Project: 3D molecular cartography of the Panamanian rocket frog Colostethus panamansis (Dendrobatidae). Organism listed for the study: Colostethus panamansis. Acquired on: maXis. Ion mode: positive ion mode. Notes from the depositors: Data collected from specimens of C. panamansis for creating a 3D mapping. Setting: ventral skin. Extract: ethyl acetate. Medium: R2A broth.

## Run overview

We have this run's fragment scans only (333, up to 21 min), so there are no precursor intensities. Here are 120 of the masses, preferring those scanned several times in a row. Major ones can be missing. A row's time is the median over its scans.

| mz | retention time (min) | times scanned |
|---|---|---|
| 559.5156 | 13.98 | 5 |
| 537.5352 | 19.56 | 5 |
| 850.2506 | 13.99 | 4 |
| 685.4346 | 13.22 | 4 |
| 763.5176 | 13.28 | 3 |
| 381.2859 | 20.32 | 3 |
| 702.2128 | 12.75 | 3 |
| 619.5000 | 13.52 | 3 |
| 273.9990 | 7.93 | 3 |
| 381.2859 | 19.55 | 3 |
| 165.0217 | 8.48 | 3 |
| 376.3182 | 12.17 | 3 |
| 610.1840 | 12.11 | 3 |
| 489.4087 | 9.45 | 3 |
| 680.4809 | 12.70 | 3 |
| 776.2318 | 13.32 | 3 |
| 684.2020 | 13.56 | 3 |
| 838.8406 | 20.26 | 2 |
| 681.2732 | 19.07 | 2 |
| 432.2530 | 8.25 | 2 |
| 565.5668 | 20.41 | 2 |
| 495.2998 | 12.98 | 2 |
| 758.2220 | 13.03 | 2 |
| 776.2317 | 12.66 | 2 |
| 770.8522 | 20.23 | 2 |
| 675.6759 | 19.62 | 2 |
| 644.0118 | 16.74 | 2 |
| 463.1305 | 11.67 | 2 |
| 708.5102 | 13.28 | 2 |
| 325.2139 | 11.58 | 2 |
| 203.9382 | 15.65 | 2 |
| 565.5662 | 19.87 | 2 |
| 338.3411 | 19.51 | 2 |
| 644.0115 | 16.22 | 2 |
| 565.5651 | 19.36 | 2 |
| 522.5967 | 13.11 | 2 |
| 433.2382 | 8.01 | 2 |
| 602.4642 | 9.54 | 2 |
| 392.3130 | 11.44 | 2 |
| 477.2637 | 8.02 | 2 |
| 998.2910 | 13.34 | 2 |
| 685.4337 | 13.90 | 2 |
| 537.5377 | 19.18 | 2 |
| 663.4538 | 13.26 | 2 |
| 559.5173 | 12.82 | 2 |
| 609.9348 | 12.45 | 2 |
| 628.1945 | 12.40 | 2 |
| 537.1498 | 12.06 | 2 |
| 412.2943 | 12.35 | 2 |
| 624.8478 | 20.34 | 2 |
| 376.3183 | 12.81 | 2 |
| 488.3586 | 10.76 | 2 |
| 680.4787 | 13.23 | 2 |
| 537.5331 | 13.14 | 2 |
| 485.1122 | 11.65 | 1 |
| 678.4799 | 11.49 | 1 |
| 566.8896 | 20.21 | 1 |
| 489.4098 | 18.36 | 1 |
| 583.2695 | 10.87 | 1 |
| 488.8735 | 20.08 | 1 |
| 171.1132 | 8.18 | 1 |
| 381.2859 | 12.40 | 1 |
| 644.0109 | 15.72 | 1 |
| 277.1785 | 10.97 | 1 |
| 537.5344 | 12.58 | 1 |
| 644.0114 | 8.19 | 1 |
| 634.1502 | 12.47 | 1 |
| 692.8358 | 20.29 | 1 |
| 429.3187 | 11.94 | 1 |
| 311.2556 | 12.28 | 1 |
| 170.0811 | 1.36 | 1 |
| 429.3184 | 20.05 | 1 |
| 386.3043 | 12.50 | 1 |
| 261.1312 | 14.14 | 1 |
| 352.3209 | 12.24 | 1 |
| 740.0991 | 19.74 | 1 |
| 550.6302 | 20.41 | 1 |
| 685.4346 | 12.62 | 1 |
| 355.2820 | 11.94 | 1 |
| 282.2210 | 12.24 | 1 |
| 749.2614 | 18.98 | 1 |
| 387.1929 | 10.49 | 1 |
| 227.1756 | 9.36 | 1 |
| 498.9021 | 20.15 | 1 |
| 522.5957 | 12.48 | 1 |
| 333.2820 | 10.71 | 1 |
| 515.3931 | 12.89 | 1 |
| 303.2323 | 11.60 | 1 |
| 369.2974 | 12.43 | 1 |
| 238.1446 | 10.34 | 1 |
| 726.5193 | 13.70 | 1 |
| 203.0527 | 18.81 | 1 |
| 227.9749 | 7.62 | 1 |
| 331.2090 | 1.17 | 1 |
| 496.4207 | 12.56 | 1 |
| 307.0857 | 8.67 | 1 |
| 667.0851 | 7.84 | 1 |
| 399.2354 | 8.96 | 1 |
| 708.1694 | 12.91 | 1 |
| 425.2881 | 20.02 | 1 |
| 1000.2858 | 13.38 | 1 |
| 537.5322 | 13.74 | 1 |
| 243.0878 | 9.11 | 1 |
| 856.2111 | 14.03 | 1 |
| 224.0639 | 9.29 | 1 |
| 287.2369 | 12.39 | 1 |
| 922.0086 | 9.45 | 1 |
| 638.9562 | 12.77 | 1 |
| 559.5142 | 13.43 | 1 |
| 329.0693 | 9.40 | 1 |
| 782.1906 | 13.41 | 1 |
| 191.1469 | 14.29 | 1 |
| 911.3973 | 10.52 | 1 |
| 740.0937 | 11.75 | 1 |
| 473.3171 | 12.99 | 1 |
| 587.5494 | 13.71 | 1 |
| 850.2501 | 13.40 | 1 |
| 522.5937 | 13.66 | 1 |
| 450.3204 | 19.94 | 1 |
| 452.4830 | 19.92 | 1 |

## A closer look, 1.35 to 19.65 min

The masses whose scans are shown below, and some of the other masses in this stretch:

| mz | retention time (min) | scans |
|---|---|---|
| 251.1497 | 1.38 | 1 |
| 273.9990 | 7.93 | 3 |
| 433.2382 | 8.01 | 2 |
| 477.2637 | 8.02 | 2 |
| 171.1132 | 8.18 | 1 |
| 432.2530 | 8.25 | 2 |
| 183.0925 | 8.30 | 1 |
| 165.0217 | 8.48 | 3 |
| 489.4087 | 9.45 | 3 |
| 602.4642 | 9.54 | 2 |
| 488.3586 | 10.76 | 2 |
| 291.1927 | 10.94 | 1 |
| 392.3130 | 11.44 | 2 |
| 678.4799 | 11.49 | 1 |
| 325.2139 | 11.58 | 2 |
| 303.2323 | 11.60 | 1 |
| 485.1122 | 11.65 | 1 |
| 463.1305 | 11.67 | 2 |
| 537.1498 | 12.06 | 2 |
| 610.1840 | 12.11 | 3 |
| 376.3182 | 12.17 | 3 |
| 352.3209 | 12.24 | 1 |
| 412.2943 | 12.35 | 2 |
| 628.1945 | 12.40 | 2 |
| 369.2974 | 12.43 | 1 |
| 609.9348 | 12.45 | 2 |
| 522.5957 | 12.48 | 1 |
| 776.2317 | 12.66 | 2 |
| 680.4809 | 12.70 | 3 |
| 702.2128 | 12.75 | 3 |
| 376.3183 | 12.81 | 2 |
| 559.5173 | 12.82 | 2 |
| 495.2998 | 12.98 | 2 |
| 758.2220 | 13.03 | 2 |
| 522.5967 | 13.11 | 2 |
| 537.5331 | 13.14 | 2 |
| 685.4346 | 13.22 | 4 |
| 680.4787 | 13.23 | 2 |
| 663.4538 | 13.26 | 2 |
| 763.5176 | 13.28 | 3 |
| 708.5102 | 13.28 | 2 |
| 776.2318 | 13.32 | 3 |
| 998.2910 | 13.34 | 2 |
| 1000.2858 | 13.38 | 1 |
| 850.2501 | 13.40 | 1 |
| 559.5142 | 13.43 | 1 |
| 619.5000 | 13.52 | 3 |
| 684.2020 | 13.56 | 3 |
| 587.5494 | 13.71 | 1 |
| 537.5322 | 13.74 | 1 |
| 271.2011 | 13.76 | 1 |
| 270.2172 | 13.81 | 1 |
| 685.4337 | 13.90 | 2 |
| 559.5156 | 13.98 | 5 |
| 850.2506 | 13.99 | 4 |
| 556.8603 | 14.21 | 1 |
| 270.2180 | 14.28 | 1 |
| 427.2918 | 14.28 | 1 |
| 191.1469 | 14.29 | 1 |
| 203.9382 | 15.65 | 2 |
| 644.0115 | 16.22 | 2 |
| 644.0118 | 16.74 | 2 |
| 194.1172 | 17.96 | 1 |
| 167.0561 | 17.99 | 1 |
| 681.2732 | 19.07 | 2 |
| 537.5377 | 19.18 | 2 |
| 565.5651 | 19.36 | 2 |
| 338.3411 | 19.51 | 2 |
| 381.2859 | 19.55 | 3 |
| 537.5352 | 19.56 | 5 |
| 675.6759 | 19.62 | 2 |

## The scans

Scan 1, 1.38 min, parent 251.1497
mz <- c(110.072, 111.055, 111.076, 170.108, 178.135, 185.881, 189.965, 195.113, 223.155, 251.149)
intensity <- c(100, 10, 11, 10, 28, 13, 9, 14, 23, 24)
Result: Best ion formula, uncertain: C12H19N4O2+.
Peak assignments: 251.149 C12H19N4O2+ precursor; 223.155 C11H19N4O+; 195.113 C10H15N2O2+; 111.055 C5H7N2O+; 110.072 C5H8N3+
Structure candidates for C12H20N4O3 [M+H-H2O]+, most likely first: Histidinyl-Leucine, CC(C)CC(NC(=O)C(N)Cc1c[nH]cn1)C(=O)O, p=0.15; Histidinyl-Isoleucine, CCC(C)C(NC(=O)C(N)Cc1c[nH]cn1)C(=O)O, p=0.10; something else, p=0.75

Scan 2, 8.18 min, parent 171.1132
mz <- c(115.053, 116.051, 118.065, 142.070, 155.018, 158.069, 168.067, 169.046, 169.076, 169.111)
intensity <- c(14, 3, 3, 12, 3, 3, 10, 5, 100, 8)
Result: Best ion formula, uncertain: C8H15N2O2+. Some main peaks are unassigned, so the spectrum may be mixed.

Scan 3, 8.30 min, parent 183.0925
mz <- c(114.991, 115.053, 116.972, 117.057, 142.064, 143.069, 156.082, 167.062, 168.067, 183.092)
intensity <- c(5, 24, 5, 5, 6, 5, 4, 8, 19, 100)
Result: C12H11N2+; most likely C12H10N2 as [M+H]+. No structure assigned.
Peak assignments: 183.092 C12H11N2+ precursor; 167.062 C11H7N2+; 156.082 C11H10N+; 142.064 C10H8N+; 115.053 C9H7+
Structure candidates for C12H10N2 [M+H]+, most likely first: Harman, Cc1nccc2c1[nH]c1ccccc12, p=0.39; Marinoquinoline A, Cc1nc2ccccc2c2cc[nH]c12, p=0.09; Marinoquinoline J, Cn1cc2nccc-2c2ccccc21, p=0.04; something else, p=0.48

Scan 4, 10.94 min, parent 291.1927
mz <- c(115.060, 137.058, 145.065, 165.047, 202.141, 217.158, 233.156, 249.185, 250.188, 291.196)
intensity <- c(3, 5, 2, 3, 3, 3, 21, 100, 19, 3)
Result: Best ion formula, uncertain: C18H27O3+.
Peak assignments: 291.196 C18H27O3+ precursor; 249.185 C16H25O2+; 233.156 C15H21O2+; 137.058 C8H9O2+
Structure candidates for C18H26O3 [M+H]+, most likely first: Octinoxate, CCCCC(CC)COC(=O)C=Cc1ccc(OC)cc1, p=0.41; COc1cc(C)c(OC(C)=O)c2c1C(C)CCC2C(C)C, p=0.03; something else, p=0.56

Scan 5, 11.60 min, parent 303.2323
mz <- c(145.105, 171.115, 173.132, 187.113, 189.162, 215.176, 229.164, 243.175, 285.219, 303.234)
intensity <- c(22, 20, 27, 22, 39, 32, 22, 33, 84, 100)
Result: The ion is C20H31O2+.
Peak assignments: 303.234 C20H31O2+ precursor; 285.219 C20H29O+; 243.175 C17H23O+; 189.162 C14H21+; 187.113 C13H15O+; 173.132 C13H17+

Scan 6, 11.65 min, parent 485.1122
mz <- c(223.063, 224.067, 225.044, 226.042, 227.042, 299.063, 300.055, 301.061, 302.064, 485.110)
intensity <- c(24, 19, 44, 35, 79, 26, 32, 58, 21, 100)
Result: Likely siloxane background ion.

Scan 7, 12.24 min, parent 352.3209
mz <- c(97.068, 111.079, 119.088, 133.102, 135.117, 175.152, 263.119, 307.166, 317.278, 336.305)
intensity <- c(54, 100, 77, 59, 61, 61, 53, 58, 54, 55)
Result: Best ion formula, uncertain: C22H42NO2+. Some main peaks are unassigned, so the spectrum may be mixed.

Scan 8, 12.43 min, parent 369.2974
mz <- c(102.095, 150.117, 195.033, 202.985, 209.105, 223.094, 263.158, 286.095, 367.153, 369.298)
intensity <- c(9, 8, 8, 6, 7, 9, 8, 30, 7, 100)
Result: Not annotated.

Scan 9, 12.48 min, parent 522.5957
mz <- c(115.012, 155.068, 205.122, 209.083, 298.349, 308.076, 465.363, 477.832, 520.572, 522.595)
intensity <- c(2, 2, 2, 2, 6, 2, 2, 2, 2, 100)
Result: Best ion formula, uncertain: C36H76N+.

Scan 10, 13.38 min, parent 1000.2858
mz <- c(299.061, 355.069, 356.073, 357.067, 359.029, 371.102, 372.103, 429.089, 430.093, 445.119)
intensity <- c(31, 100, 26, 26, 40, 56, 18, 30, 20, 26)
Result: Likely siloxane background ion.

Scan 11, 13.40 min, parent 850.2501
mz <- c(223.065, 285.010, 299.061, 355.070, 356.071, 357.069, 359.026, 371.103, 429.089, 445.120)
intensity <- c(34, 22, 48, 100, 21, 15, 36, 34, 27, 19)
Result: Likely siloxane background ion.

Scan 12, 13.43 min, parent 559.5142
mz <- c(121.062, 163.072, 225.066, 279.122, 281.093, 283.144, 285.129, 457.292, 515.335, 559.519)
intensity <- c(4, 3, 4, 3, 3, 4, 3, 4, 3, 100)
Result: The ion is C34H68N2NaO2+. This ion alone may not settle the call.

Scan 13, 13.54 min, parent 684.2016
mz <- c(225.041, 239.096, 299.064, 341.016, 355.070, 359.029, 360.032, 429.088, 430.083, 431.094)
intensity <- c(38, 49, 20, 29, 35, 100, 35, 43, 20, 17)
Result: Likely siloxane background ion.

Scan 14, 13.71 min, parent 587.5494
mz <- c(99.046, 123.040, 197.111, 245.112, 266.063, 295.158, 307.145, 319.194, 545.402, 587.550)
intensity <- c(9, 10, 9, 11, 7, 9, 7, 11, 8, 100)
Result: The ion is C36H72N2NaO2+. This ion alone may not settle the call.

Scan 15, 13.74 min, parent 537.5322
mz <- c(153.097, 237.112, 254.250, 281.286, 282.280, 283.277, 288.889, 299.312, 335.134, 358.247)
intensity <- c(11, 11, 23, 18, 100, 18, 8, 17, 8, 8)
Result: Best ion formula, uncertain: C34H69N2O2+.
Peak assignments: 283.277 C17H35N2O+; 282.280 C18H36NO+; 281.286 C19H37O+; 254.250 C16H32NO+
Structure candidates for C34H68N2O2 [M+H]+, most likely first: N-[2-(hexadecanoylamino)ethyl]hexadecanamide, CCCCCCCCCCCCCCCC(=O)NCCNC(=O)CCCCCCCCCCCCCCC, p=0.38; something else, p=0.62

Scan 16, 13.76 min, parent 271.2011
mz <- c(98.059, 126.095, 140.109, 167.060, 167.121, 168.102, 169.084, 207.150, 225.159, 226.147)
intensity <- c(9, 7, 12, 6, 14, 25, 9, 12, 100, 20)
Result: Precursor loses C2H6O to 225.159. Low-mass fragments fit 140.109 C8H14NO+. Candidate ion formulas, none certain: C14H27N2O3+, score 0.47.

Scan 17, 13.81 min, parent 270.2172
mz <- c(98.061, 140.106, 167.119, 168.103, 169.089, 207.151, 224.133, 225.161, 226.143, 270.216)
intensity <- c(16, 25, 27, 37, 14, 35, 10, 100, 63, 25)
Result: Best ion formula, uncertain: C14H28N3O2+.
Peak assignments: 270.216 C14H28N3O2+ precursor; 225.161 C12H21N2O2+; 207.151 C12H19N2O+; 168.103 C9H14NO2+; 167.119 C9H15N2O+; 140.106 C8H14NO+; 98.061 C5H8NO+

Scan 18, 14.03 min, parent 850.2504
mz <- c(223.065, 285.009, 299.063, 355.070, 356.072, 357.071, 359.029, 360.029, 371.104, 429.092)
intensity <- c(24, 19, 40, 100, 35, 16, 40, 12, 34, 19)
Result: Likely siloxane background ion.

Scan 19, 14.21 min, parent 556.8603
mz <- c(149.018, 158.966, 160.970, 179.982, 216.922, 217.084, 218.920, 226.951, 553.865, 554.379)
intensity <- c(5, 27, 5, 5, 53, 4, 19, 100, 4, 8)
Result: Likely inorganic or metal-containing ion.

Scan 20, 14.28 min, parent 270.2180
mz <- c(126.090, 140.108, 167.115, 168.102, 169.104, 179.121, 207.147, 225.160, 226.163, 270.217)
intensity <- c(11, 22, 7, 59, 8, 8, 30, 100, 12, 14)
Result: C14H28N3O2+; most likely C14H27N3O2 as [M+H]+. No structure assigned.
Peak assignments: 270.217 C14H28N3O2+ precursor; 225.160 C12H21N2O2+; 207.147 C12H19N2O+; 168.102 C9H14NO2+; 140.108 C8H14NO+; 126.090 C7H12NO+

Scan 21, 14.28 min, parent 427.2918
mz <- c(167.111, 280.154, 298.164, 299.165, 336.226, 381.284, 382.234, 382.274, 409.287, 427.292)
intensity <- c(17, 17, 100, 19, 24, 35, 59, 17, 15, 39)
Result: Precursor loses C2H7N to 382.234, CH2O2 to 381.284, C3H9NO2 to 336.226.

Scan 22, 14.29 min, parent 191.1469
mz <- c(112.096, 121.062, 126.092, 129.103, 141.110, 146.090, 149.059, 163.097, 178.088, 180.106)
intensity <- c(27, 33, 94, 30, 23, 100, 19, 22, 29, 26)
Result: Precursor loses C2H7N to 146.090.

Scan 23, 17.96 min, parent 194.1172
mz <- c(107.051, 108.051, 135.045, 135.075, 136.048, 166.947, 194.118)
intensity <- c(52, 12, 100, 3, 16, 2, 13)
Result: The ion is C11H16NO2+. A better scan would help confirm this.
Peak assignments: 194.118 C11H16NO2+ precursor; 135.045 C8H7O2+; 107.051 C7H7O+
Structure candidates, most likely first: (4-carboxyphenyl)methyl-trimethylazanium, C[N+](C)(C)Cc1ccc(C(=O)O)cc1 as [M]+, p=0.13; 2-phenyl-2-(trimethylazaniumyl)acetate, C[N+](C)(C)C(C(=O)[O-])c1ccccc1 as [M+H]+, p=0.03; C[N+](C)(C)CC(=O)c1ccc(O)cc1 as [M]+ (in silico), p=0.03; something else, p=0.81

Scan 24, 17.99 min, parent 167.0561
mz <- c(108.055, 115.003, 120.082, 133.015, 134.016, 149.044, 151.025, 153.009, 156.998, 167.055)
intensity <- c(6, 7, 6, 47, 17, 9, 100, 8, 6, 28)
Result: C5H11O6+; most likely C5H10O6 as [M+H]+. No structure assigned. A better scan would help confirm this.
Peak assignments: 167.055 C5H11O6+ precursor; 151.025 C4H7O6+; 149.044 C5H9O5+; 133.015 C4H5O5+; 115.003 C4H3O4+

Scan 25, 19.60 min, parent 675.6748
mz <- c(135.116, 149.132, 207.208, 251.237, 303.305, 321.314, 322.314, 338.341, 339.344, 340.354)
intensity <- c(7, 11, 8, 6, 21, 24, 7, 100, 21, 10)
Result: The ion is C44H87N2O2+. Likely class: Fatty Acyls.
Peak assignments: 340.354 C22H46NO+; 338.341 C22H44NO+; 321.314 C22H41O+; 303.305 C22H39+; 251.237 C17H31O+; 149.132 C11H17+; 135.116 C10H15+

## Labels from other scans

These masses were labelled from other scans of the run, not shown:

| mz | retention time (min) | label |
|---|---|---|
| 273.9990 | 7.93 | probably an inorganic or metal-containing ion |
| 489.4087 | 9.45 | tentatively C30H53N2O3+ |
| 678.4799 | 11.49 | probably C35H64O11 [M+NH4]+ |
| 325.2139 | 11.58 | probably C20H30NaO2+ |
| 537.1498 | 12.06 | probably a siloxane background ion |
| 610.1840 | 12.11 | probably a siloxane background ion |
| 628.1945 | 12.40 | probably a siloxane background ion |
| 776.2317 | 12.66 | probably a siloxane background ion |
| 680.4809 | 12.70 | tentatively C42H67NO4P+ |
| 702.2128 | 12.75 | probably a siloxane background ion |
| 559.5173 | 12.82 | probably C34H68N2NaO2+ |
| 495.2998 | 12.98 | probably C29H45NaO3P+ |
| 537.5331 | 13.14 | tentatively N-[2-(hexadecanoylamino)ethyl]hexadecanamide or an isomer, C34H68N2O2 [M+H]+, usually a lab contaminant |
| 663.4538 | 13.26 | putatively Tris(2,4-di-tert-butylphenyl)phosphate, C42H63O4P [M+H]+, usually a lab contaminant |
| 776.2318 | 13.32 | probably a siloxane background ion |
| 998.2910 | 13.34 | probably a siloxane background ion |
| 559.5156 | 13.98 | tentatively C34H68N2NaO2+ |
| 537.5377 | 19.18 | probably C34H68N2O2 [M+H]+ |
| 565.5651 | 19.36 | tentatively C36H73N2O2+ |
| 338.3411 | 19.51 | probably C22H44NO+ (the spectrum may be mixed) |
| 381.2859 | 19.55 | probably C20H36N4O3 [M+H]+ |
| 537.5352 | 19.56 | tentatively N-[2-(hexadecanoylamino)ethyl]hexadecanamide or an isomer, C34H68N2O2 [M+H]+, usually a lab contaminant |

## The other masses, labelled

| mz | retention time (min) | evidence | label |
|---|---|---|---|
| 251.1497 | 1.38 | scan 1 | tentatively C12H19N4O2+ |
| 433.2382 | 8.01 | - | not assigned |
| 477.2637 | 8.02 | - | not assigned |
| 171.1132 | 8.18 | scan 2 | tentatively C8H15N2O2+ (the spectrum may be mixed) |
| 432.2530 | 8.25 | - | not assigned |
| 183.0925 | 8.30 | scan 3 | probably C12H10N2 [M+H]+ |
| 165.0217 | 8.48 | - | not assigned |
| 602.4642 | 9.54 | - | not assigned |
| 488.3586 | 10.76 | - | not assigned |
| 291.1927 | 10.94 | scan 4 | tentatively C18H27O3+ |
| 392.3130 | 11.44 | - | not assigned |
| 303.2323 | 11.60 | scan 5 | C20H31O2+ |
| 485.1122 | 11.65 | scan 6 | probably a siloxane background ion |
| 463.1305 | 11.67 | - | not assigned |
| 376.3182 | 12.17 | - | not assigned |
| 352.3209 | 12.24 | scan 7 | tentatively C22H42NO2+ (the spectrum may be mixed) |
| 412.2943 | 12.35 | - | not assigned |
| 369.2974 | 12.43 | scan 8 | not assigned |
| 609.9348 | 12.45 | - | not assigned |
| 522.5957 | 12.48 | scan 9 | tentatively C36H76N+ |
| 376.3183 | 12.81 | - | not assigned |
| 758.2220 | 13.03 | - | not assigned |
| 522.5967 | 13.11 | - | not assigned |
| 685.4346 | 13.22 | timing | probably [M+Na]+ of the molecule that gives 663.4538 (putatively Tris(2,4-di-tert-butylphenyl)phosphate), usually a lab contaminant |
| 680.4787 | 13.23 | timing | probably [M+NH4]+ of the molecule that gives 663.4538 (putatively Tris(2,4-di-tert-butylphenyl)phosphate), usually a lab contaminant |
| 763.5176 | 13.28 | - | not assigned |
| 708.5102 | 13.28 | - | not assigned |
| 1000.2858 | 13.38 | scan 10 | probably a siloxane background ion |
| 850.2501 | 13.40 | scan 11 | probably a siloxane background ion |
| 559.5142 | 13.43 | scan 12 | probably C34H68N2NaO2+ |
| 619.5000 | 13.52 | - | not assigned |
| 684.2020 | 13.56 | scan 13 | probably a siloxane background ion |
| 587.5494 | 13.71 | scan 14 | probably C36H72N2NaO2+ |
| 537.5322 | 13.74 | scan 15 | tentatively C34H69N2O2+ |
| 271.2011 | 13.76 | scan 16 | not assigned |
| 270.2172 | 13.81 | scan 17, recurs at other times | tentatively C14H28N3O2+ (perhaps background, or a peak's tail) |
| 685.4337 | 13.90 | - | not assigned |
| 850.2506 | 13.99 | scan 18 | probably a siloxane background ion |
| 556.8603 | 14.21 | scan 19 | probably an inorganic or metal-containing ion |
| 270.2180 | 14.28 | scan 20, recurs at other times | probably C14H27N3O2 [M+H]+ (perhaps background, or a peak's tail) |
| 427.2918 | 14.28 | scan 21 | not assigned |
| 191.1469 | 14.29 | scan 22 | not assigned |
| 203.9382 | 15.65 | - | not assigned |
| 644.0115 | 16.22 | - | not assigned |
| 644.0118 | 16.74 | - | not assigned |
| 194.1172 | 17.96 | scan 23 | probably C11H16NO2+ |
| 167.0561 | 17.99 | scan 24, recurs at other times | probably C5H10O6 [M+H]+ (perhaps background, or a peak's tail) |
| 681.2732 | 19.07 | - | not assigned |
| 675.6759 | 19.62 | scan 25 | C44H87N2O2+ |

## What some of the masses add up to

- At 13.26 min, 3 masses probably come from one molecule, putatively Tris(2,4-di-tert-butylphenyl)phosphate (C42H63O4P), usually a lab contaminant: 663.4538 [M+H]+, 685.4346 [M+Na]+ and 680.4787 [M+NH4]+.